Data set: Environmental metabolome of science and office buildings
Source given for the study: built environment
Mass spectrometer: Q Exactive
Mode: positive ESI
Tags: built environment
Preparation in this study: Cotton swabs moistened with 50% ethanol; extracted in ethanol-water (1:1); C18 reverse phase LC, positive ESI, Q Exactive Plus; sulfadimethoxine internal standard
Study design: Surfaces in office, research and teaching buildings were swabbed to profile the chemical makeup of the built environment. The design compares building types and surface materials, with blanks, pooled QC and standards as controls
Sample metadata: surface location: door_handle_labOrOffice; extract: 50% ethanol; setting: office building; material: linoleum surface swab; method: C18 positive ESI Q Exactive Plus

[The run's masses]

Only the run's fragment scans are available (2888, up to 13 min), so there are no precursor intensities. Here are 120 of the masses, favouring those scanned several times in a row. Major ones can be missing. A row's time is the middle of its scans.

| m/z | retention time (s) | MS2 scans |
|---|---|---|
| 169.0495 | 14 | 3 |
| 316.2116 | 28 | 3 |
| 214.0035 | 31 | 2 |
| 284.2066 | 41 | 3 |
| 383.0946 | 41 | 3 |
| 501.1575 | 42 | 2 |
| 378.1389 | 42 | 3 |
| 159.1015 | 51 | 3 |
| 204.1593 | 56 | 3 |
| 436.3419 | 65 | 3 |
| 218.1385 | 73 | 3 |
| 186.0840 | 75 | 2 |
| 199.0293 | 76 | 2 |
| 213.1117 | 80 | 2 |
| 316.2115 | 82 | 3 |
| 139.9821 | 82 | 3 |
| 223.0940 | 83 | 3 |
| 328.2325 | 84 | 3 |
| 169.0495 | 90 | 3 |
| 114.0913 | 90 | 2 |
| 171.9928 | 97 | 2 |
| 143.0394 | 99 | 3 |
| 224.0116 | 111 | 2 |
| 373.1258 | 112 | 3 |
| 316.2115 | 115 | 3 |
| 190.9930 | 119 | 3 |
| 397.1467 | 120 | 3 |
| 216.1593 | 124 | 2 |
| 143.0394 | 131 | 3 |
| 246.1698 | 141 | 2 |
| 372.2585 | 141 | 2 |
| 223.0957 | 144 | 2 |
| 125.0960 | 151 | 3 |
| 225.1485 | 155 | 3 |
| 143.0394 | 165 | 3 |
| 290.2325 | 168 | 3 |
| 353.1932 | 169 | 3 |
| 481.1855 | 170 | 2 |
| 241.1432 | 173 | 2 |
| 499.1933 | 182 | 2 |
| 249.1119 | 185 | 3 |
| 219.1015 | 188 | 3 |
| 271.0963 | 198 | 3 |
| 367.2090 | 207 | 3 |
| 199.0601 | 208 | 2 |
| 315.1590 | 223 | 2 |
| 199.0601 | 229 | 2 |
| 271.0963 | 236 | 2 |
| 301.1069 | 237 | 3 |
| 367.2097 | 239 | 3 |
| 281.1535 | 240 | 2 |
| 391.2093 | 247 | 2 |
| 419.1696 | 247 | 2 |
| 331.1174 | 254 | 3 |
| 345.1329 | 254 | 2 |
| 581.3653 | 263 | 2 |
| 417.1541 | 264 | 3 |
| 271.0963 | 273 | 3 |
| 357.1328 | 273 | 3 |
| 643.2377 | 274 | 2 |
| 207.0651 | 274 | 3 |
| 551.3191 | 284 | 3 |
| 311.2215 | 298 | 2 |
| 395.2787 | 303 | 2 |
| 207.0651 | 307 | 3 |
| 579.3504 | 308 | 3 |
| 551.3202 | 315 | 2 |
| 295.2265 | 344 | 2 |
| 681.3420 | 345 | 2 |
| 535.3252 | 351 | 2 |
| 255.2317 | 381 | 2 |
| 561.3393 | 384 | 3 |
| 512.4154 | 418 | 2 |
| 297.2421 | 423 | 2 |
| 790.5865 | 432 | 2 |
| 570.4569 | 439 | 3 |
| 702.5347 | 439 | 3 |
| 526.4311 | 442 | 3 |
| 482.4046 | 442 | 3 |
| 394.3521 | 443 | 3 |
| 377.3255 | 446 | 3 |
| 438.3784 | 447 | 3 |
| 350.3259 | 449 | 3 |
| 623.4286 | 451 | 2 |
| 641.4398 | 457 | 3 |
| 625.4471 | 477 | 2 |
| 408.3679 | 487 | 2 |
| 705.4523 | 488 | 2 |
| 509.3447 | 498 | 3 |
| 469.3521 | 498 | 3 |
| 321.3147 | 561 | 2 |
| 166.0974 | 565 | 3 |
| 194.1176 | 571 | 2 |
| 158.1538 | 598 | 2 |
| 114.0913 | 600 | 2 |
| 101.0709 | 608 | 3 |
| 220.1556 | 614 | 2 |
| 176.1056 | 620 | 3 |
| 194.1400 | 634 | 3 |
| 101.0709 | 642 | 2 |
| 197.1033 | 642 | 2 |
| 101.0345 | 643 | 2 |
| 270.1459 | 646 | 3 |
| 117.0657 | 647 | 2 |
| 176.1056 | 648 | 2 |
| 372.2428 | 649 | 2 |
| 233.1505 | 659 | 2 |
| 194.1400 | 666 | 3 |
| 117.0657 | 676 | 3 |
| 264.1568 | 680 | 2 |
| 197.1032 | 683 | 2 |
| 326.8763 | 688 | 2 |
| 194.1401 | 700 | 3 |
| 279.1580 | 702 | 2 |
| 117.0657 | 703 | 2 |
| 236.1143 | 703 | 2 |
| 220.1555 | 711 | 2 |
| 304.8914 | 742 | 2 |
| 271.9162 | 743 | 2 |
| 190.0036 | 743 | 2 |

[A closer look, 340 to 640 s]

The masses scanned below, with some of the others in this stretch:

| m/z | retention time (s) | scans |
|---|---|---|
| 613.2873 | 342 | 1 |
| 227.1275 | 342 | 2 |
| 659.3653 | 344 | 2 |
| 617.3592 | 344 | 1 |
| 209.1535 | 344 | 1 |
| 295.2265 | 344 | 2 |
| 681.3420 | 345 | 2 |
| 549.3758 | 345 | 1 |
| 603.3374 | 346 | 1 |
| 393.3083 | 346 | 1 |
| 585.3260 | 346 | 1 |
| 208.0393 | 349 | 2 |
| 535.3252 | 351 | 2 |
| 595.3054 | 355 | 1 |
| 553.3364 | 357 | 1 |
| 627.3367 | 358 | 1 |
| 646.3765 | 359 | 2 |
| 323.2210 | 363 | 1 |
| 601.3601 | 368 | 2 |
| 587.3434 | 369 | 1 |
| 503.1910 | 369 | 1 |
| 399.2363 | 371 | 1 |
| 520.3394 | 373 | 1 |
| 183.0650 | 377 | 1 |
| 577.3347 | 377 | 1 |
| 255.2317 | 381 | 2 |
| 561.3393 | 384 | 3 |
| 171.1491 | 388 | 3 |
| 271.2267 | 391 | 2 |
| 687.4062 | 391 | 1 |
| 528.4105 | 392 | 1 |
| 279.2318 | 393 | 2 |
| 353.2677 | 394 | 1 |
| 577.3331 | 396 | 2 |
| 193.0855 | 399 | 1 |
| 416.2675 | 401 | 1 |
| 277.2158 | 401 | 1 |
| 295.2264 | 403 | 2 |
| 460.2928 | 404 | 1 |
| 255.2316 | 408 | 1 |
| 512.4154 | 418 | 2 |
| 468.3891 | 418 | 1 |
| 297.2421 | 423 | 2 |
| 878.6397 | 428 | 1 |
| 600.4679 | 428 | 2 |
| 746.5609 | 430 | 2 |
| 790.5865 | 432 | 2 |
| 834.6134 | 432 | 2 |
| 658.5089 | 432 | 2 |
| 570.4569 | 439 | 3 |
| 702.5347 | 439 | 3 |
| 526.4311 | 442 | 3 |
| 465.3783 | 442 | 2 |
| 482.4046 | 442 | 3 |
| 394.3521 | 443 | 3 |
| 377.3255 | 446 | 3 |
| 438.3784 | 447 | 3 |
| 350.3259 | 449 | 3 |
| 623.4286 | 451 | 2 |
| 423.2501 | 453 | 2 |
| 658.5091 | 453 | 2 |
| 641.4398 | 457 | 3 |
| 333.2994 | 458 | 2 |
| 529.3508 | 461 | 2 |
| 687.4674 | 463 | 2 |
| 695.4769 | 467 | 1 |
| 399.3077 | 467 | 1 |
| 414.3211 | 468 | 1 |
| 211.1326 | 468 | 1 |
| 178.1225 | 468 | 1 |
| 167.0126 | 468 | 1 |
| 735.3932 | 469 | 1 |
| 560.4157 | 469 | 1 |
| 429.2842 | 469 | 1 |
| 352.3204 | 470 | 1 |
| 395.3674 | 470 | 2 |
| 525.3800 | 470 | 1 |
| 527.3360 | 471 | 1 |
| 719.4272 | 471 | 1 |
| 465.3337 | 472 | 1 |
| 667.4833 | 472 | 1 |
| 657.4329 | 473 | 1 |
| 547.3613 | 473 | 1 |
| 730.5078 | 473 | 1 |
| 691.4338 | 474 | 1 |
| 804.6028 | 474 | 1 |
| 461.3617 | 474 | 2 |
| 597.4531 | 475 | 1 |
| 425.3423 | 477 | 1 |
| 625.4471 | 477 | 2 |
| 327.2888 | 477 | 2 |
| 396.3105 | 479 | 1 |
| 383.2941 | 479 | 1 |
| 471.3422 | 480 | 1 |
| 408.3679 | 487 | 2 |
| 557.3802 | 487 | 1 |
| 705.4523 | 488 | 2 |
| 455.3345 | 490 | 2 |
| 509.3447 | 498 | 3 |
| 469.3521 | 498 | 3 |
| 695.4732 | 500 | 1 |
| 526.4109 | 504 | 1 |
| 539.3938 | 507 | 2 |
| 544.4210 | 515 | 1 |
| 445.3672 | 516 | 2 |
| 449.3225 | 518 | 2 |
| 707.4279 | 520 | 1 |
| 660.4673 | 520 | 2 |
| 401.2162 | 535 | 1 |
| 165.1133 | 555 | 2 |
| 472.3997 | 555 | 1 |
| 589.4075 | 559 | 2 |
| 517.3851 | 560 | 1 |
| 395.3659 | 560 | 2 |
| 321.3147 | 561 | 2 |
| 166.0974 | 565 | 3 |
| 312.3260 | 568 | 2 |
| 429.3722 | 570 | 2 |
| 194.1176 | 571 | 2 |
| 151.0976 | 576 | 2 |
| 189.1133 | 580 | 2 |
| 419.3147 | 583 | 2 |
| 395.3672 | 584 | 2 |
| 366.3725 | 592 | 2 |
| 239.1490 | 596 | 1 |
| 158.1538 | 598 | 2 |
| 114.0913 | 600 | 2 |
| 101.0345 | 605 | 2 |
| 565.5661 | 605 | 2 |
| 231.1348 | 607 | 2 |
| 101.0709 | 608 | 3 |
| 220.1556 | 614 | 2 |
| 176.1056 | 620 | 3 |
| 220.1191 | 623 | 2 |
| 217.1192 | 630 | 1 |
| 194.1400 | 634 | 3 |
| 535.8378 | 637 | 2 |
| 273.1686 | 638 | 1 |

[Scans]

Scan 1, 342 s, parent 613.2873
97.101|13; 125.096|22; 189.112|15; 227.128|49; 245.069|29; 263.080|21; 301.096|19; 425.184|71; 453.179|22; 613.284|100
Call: Fragments with one fitting formula: 125.096 C8H13O+, 97.101 C7H13+.

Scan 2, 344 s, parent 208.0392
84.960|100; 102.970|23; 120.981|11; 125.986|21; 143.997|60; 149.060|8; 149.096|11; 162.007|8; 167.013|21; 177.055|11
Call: Reads as calcium adduct ion (CaC7H10N3O2+). A better scan would help confirm this.

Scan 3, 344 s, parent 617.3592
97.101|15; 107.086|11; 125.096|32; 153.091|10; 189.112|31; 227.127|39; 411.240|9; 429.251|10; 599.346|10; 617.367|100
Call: Ranked ion formulas (unconfirmed): C37H49N2O6+ 0.32. Fragments with one fitting formula: 125.096 C8H13O+, 107.086 C8H11+, 97.101 C7H13+.

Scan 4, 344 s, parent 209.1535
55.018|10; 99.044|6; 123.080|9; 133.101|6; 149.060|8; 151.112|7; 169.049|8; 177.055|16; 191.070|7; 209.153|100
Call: Likely formula C13H20O2 ([M+H]+, ion C13H21O2+).

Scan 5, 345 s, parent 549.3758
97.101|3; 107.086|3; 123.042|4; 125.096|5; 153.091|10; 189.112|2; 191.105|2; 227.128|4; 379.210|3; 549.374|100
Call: Best ion formula, uncertain: C30H54NaO7+.
Possible structures for C30H54O7 [M+Na]+ (probability):
26% CC(C)=CCCC1(C)OC(C)(C2CCC(C3(C)CCC(C(C)(O)CCC(O)C(C)(C)O)O3)O2)CCC1O
74% other

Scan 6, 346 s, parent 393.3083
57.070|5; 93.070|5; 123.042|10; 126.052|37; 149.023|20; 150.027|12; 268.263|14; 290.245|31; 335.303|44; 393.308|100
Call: Best ion formula, uncertain: C21H42N2NaO3+. This ion alone may not settle the call.

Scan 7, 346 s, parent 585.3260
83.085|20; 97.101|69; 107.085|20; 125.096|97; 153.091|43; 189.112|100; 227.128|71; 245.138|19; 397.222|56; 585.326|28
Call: Best ion formula, uncertain: C30H49O11+.

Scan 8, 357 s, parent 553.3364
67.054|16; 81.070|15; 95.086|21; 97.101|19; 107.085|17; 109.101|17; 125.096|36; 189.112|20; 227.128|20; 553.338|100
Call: Formula only (level 4): ion C30H49O9+; adduct uncertain.

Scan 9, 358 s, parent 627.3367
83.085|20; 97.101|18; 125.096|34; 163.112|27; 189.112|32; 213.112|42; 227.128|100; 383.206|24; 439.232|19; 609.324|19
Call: Formula C32H50O12 ([M+H]+), rings plus double bonds: 8. No structure assigned.

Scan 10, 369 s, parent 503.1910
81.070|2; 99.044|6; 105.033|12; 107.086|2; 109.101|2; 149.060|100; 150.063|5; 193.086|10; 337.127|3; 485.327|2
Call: Ion formula C26H31O10+; adduct and structure open. Likely class: Benzene and substituted derivatives.

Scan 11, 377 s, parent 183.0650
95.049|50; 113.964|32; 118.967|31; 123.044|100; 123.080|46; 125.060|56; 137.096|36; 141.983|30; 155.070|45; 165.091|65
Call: Tentatively Syringaldehyde, COc1cc(C=O)cc(OC)c1O or a related isomer (C9H10O4, [M+H]+). Likely class: Phenols.
Possible structures for C9H10O4 [M+H]+ (probability):
19% Syringaldehyde, COc1cc(C=O)cc(OC)c1O
81% other

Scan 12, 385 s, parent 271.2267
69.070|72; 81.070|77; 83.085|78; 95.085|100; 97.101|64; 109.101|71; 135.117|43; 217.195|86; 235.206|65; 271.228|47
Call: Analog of Nephrosteranic acid (CCCCCCCCCCCC1OC(=O)C(C)C1C(=O)O); mass difference -27.9949, -CO. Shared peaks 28, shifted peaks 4. So [M+H]+ of C16H30O3. The formula is firmer than the structure.

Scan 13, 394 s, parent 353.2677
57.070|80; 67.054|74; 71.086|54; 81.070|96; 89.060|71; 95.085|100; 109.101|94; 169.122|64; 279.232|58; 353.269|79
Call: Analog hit: MG 16:1 | [M+H-H2O]+ | delta +42.0106 | +C2H2O. 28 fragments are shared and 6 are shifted. That gives C21H37O4+. Treat the relationship as a lead only.

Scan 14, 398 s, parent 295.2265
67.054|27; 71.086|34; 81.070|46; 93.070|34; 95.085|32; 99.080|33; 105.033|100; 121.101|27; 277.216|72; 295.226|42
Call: Likely formula C18H30O3 ([M+H]+, ion C18H31O3+).

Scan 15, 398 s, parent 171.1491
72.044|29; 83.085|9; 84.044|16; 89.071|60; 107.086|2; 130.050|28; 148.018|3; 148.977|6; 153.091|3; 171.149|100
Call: Likely formula C9H18N2O ([M+H]+, ion C9H19N2O+).
Possible structures for C9H18N2O [M+H]+ (probability):
14% 3-Cyclohexyl-1,1-dimethylurea, CN(C)C(=O)NC1CCCCC1
86% other

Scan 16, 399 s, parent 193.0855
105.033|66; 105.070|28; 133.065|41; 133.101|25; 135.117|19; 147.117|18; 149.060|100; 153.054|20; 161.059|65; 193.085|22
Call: Ion formula C11H13O3+; adduct and structure open.

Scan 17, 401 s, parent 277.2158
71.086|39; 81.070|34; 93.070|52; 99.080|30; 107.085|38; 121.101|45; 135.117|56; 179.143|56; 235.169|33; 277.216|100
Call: Comes out with scan 14, and the two masses fit one molecule, C18H30O3, as [M+H]+ there and [M+H-H2O]+ here. That would make the ion C18H29O2+.

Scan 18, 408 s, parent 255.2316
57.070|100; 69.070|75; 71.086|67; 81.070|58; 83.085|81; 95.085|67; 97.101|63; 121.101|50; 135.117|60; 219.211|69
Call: Ion formula C16H31O2+; adduct and structure open. Likely class: Fatty Acyls.

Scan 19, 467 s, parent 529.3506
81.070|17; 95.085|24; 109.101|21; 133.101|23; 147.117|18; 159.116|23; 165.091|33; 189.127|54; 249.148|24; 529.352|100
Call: Best ion formula, uncertain: C30H50NaO6+. This ion alone may not settle the call.

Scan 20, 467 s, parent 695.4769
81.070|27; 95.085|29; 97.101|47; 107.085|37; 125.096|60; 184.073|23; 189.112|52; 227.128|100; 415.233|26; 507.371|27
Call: Ranked ion formulas (unconfirmed): C36H73O8P2+ 0.54. Top candidate: [M+H]+ of C36H72O8P2. Fragments with one fitting formula: 125.096 C8H13O+, 107.085 C8H11+, 97.101 C7H13+, 95.085 C7H11+, 81.070 C6H9+.

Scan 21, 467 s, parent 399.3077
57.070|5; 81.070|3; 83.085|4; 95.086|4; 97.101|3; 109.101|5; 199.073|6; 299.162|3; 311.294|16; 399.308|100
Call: Likely formula C21H44O5 ([M+Na]+, ion C21H44NaO5+). Likely class: Organooxygen compounds. This ion alone may not settle the call.

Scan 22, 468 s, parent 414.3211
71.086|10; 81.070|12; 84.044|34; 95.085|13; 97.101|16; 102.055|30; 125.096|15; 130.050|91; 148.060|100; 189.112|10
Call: Tentatively Glu-C18:0, CCCCCCCCCCCCCCCCCC(=O)NC(CCC(=O)O)C(=O)O or a related isomer (C23H43NO5, [M+H]+). Likely class: Carboxylic acids and derivatives.

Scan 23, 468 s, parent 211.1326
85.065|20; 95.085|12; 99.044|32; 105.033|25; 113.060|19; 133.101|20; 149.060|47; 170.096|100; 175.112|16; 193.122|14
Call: Likely formula C12H18O3 ([M+H]+, ion C12H19O3+).

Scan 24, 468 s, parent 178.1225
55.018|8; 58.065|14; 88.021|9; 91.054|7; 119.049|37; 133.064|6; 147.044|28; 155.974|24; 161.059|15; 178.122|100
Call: Ion formula C11H16NO+; adduct and structure open.

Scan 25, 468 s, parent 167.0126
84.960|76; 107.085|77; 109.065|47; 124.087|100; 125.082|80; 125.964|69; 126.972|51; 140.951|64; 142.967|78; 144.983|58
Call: Likely inorganic or metal-containing ion. A better scan would help confirm this.

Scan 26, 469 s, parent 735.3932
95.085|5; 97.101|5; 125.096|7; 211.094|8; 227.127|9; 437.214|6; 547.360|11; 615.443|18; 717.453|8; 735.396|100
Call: Fragments with one fitting formula: 125.096 C8H13O+, 97.101 C7H13+, 95.085 C7H11+.

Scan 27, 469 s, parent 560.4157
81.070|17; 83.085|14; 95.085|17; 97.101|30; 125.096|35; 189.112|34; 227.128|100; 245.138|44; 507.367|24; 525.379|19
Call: Best ion formula, uncertain: C30H58NO8+.

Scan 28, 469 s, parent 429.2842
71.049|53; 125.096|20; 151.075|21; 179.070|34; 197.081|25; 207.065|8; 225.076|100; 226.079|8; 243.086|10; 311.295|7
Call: Likely formula C23H40O7 ([M+H]+, ion C23H41O7+).

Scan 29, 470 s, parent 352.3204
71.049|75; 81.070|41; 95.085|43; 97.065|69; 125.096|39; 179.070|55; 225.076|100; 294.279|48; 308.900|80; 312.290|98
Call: Best ion formula, uncertain: C22H42NO2+. A better scan would help confirm this.

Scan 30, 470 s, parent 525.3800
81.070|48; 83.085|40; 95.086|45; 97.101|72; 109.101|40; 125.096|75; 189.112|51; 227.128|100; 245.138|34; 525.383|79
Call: Ranked ion formulas (unconfirmed): C30H53O7+ 0.65. Top candidate: [M+H]+ of C30H52O7. Fragments with one fitting formula: 125.096 C8H13O+, 97.101 C7H13+, 95.086 C7H11+, 83.085 C6H11+, 81.070 C6H9+.

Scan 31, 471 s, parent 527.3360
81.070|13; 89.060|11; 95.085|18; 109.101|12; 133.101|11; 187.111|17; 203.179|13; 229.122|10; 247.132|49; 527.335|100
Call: Best ion formula, uncertain: C32H47O6+.

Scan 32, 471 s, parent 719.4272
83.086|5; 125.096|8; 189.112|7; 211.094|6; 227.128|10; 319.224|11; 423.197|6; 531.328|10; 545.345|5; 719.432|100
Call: Fragments with one fitting formula: 125.096 C8H13O+, 83.086 C6H11+.

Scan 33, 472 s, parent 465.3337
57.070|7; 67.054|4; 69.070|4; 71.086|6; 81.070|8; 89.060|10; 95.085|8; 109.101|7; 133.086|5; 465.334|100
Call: Likely formula C29H46O3 ([M+Na]+, ion C29H46NaO3+).
Possible structures for C29H46O3 [M+Na]+ (probability):
9% Testosterone decanoate, CCCCCCCCCC(=O)OC1CCC2C3CCC4=CC(=O)CCC4(C)C3CCC12C
4% 7-dehydroporiferasterol peroxide, CCC(C=CC(C)C1CCC2C1(C)CCC1C23C=CC2(CC(O)CCC12C)OO3)C(C)C
87% other

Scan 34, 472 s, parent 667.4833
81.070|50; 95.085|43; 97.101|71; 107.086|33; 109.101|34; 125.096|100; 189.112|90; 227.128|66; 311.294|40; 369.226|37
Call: Fragments with one fitting formula: 125.096 C8H13O+, 109.101 C8H13+, 97.101 C7H13+, 95.085 C7H11+, 81.070 C6H9+.

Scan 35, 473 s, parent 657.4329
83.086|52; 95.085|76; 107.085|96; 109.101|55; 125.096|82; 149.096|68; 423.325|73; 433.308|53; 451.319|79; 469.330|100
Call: Ranked ion formulas (unconfirmed): C37H62NaO8+ 0.72. Top candidate: [M+Na]+ of C37H62O8. Fragments with one fitting formula: 149.096 C10H13O+, 125.096 C8H13O+, 109.101 C8H13+, 107.085 C8H11+, 95.085 C7H11+.

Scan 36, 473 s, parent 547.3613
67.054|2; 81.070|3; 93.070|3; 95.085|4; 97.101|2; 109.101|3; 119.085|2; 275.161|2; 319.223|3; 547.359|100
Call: Likely formula C30H52O7 ([M+Na]+, ion C30H52NaO7+).

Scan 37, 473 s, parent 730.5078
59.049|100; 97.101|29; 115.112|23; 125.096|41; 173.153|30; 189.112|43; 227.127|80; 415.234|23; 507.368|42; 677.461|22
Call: Best ion formula, uncertain: C39H72NO11+.

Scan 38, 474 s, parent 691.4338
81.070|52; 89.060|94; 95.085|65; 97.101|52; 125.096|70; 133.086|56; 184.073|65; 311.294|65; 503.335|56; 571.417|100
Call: Fragments with one fitting formula: 133.086 C6H13O3+, 125.096 C8H13O+, 97.101 C7H13+, 95.085 C7H11+, 89.060 C4H9O2+.

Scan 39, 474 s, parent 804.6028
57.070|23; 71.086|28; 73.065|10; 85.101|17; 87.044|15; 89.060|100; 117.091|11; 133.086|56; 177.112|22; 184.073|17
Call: Tentatively CCCCCCCCCCCCCCOCCOCCOCCOCCOCCOCCOCCOCCOCCOCCOCCOCCOCCO or a related isomer (C40H82O14, [M+NH4]+). Likely class: Organooxygen compounds.

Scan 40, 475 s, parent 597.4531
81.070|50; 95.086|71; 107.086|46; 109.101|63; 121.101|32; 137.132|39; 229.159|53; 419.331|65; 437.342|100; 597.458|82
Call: Fragments with one fitting formula: 137.132 C10H17+, 109.101 C8H13+, 107.086 C8H11+, 95.086 C7H11+, 81.070 C6H9+.

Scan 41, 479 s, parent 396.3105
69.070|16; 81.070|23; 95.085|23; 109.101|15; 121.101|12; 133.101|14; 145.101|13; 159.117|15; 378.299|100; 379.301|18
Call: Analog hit: FA 18:1;O2 | [M+H-H2O]+ | delta +99.0684 | +C5H9NO. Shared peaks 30, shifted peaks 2. That gives C23H42NO4+. The scaffold is a hypothesis.

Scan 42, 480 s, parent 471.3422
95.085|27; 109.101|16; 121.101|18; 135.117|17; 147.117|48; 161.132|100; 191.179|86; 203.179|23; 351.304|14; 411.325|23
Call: Formula only (level 4): C25H46N2O6, [M+H]+.

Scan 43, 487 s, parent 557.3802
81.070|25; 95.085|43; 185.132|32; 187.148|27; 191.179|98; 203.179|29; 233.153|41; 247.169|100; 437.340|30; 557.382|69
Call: Likely formula C34H52O6 ([M+H]+, ion C34H53O6+). Likely class: Prenol lipids.

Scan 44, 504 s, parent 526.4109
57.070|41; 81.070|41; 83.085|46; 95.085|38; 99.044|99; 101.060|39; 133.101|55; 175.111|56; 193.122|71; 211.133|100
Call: Likely formula C30H52O6 ([M+NH4]+, ion C30H56NO6+).

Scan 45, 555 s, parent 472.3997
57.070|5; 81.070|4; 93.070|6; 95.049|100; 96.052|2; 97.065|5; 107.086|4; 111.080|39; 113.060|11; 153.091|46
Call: Best ion formula, uncertain: C27H54NO5+. This ion alone may not settle the call.

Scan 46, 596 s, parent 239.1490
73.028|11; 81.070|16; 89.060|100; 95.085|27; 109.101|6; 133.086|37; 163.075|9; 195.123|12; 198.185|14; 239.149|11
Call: Ion formula C10H23O6+; adduct and structure open. Likely class: Organooxygen compounds. May be an in-source fragment.

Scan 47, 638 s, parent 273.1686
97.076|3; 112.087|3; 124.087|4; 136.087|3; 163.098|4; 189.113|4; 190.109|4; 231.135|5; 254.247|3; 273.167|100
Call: Fragments with one fitting formula: 163.098 C8H11N4+, 136.087 C7H10N3+, 124.087 C6H10N3+, 112.087 C5H10N3+, 97.076 C5H9N2+.

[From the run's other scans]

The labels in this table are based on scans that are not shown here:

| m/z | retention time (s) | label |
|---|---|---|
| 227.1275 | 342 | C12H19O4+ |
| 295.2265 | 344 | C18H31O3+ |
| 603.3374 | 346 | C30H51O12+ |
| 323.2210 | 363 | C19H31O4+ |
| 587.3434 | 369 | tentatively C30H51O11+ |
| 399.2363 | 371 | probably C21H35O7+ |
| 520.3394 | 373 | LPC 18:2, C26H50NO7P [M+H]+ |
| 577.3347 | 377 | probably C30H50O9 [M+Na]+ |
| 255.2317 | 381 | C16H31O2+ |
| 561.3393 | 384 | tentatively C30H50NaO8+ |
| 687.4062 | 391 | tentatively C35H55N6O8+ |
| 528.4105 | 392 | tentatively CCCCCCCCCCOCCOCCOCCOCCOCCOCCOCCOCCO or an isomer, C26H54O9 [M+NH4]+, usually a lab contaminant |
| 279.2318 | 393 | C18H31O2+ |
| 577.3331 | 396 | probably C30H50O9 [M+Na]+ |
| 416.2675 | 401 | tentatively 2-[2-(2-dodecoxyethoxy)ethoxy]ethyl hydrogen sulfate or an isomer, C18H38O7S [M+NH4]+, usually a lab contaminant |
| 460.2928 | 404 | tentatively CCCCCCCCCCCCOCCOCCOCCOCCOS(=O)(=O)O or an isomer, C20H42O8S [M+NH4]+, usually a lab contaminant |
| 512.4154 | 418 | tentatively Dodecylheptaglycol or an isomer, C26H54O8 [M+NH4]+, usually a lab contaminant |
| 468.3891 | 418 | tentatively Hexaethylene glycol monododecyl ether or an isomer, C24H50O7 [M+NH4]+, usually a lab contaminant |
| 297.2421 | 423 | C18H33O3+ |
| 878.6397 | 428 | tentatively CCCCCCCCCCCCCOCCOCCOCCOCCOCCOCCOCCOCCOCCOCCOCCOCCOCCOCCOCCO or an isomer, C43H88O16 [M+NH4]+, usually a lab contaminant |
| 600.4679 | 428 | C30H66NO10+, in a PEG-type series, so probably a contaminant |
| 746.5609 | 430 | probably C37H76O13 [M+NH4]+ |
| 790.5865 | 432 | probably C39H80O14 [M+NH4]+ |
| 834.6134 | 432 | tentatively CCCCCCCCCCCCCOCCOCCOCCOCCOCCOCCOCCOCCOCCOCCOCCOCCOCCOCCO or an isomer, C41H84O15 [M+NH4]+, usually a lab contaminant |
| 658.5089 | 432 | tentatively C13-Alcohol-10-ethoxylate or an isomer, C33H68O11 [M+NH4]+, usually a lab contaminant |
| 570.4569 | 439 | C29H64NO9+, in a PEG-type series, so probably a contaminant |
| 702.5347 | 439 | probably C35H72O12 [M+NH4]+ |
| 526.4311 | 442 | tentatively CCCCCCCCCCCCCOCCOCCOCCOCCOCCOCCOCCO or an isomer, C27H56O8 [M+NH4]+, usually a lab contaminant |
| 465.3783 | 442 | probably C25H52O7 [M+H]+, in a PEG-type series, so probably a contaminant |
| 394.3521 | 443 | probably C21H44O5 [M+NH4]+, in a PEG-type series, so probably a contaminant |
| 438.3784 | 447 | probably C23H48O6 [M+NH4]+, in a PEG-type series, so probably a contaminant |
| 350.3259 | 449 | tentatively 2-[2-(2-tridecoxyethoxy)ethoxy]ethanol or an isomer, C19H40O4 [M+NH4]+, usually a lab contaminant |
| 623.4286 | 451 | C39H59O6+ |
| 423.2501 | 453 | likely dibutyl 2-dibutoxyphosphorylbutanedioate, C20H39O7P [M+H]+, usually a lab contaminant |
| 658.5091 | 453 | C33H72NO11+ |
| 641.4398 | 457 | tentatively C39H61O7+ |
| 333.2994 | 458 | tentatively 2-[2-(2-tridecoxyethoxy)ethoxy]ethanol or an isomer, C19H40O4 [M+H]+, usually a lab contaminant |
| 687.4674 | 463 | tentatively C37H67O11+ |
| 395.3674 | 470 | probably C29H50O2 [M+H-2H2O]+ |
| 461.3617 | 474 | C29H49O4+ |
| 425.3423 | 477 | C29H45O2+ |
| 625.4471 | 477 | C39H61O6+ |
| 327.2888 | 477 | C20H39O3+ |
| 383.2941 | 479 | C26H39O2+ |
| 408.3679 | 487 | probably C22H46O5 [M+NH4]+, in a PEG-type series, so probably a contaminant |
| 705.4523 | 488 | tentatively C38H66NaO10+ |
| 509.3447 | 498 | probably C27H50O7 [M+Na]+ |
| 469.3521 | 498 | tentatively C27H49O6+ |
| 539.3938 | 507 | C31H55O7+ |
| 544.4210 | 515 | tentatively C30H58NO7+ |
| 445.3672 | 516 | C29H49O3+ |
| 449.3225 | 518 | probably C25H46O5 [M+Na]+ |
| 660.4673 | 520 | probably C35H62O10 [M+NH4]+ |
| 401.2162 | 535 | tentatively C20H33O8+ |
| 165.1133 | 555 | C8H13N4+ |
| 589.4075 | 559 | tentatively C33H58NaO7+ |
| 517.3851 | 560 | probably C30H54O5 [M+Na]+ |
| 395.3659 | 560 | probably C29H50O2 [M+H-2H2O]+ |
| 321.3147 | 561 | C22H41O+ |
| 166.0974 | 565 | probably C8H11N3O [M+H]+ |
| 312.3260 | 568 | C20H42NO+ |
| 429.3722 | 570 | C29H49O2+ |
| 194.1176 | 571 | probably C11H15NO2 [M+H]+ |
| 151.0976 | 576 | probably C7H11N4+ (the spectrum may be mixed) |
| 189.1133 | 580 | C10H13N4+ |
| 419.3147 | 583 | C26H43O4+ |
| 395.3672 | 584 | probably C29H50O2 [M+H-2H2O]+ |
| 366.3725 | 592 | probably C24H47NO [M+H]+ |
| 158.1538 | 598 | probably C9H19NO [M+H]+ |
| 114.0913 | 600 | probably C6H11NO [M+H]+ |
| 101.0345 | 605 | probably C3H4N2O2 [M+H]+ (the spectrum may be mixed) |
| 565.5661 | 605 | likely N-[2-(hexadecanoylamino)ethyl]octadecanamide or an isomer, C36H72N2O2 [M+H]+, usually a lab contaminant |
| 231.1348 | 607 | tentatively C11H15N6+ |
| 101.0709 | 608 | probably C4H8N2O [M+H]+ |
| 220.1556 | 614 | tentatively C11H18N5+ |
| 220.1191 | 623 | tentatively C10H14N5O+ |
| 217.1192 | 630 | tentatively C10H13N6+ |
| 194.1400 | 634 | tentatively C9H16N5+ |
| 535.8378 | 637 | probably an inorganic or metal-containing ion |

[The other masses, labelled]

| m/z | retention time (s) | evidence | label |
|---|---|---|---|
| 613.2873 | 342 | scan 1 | unknown |
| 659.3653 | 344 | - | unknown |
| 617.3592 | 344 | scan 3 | unknown |
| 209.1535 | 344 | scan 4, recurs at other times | probably C13H20O2 [M+H]+ (perhaps background, or a peak's tail) |
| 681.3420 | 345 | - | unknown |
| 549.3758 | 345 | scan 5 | tentatively C30H54NaO7+ |
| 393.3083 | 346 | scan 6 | tentatively C21H42N2NaO3+ |
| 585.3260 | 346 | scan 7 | tentatively C30H49O11+ |
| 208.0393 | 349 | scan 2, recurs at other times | probably a calcium adduct ion (perhaps background, or a peak's tail) |
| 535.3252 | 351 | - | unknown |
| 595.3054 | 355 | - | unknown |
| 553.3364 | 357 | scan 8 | C30H49O9+ |
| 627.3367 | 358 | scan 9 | probably C32H50O12 [M+H]+ |
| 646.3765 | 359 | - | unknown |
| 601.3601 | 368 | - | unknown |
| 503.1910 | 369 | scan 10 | C26H31O10+ |
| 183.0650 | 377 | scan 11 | tentatively Syringaldehyde or an isomer, C9H10O4 [M+H]+ |
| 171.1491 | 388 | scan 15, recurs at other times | probably C9H18N2O [M+H]+ (perhaps background, or a peak's tail) |
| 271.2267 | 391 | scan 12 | probably C16H30O3 [M+H]+ |
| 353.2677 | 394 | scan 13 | C21H37O4+ |
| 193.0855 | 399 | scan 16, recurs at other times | C11H13O3+ (perhaps background, or a peak's tail) |
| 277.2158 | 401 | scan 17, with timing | probably [M+H-H2O]+ of the molecule that gives 295.2264 (C18H30O3) |
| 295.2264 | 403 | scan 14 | probably C18H30O3 [M+H]+ |
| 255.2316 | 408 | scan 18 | C16H31O2+ |
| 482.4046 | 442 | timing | probably [M+NH4]+ of the molecule that gives 465.3783 (C25H52O7), in a PEG-type series, so probably a contaminant |
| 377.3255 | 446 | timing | probably [M+H]+ of the molecule that gives 394.3521 (C21H44O5), in a PEG-type series, so probably a contaminant |
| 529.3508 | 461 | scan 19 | tentatively C30H50NaO6+ |
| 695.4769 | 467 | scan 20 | unknown |
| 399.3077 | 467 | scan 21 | probably C21H44O5 [M+Na]+ |
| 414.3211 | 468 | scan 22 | tentatively Glu-C18:0 or an isomer, C23H43NO5 [M+H]+ |
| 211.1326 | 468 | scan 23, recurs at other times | probably C12H18O3 [M+H]+ (perhaps background, or a peak's tail) |
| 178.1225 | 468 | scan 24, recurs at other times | probably C11H16NO+ (perhaps background, or a peak's tail) |
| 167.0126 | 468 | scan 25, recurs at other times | probably an inorganic or metal-containing ion (perhaps background, or a peak's tail) |
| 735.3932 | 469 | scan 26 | unknown |
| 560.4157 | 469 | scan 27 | tentatively C30H58NO8+ |
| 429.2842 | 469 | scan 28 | probably C23H40O7 [M+H]+ |
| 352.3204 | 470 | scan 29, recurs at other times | tentatively C22H42NO2+ (perhaps background, or a peak's tail) |
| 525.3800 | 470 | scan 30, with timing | probably [M+H]+ of the molecule that gives 547.3613 (C30H52O7) |
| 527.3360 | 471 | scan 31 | tentatively C32H47O6+ |
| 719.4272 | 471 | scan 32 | unknown |
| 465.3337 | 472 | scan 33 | probably C29H46O3 [M+Na]+ |
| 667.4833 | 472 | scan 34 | unknown |
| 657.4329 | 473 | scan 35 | unknown |
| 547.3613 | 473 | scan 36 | probably C30H52O7 [M+Na]+ |
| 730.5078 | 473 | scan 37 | tentatively C39H72NO11+ |
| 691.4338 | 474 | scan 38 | unknown |
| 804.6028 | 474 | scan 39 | tentatively CCCCCCCCCCCCCCOCCOCCOCCOCCOCCOCCOCCOCCOCCOCCOCCOCCOCCO or an isomer, C40H82O14 [M+NH4]+, usually a lab contaminant |
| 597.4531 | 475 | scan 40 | unknown |
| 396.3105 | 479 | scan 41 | C23H42NO4+ |
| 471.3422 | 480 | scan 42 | probably C25H46N2O6 [M+H]+ |
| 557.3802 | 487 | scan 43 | probably C34H52O6 [M+H]+ |
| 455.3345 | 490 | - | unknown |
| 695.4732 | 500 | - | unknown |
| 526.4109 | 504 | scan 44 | probably C30H52O6 [M+NH4]+ |
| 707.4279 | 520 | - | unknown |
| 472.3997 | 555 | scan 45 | tentatively C27H54NO5+ |
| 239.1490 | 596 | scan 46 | C10H23O6+ |
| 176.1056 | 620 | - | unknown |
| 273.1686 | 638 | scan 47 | unknown |

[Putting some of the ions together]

- At 403 s, 2 masses probably come from one molecule, C18H30O3: 295.2264 [M+H]+ and 277.2158 [M+H-H2O]+.
- At 442 s, 2 masses probably come from one molecule, C25H52O7, in a PEG-type series, so probably a contaminant: 465.3783 [M+H]+ and 482.4046 [M+NH4]+.
- At 443 s, 2 masses probably come from one molecule, C21H44O5, in a PEG-type series, so probably a contaminant: 394.3521 [M+NH4]+ and 377.3255 [M+H]+.
- At 473 s, 2 masses probably come from one molecule, C30H52O7: 547.3613 [M+Na]+ and 525.3800 [M+H]+.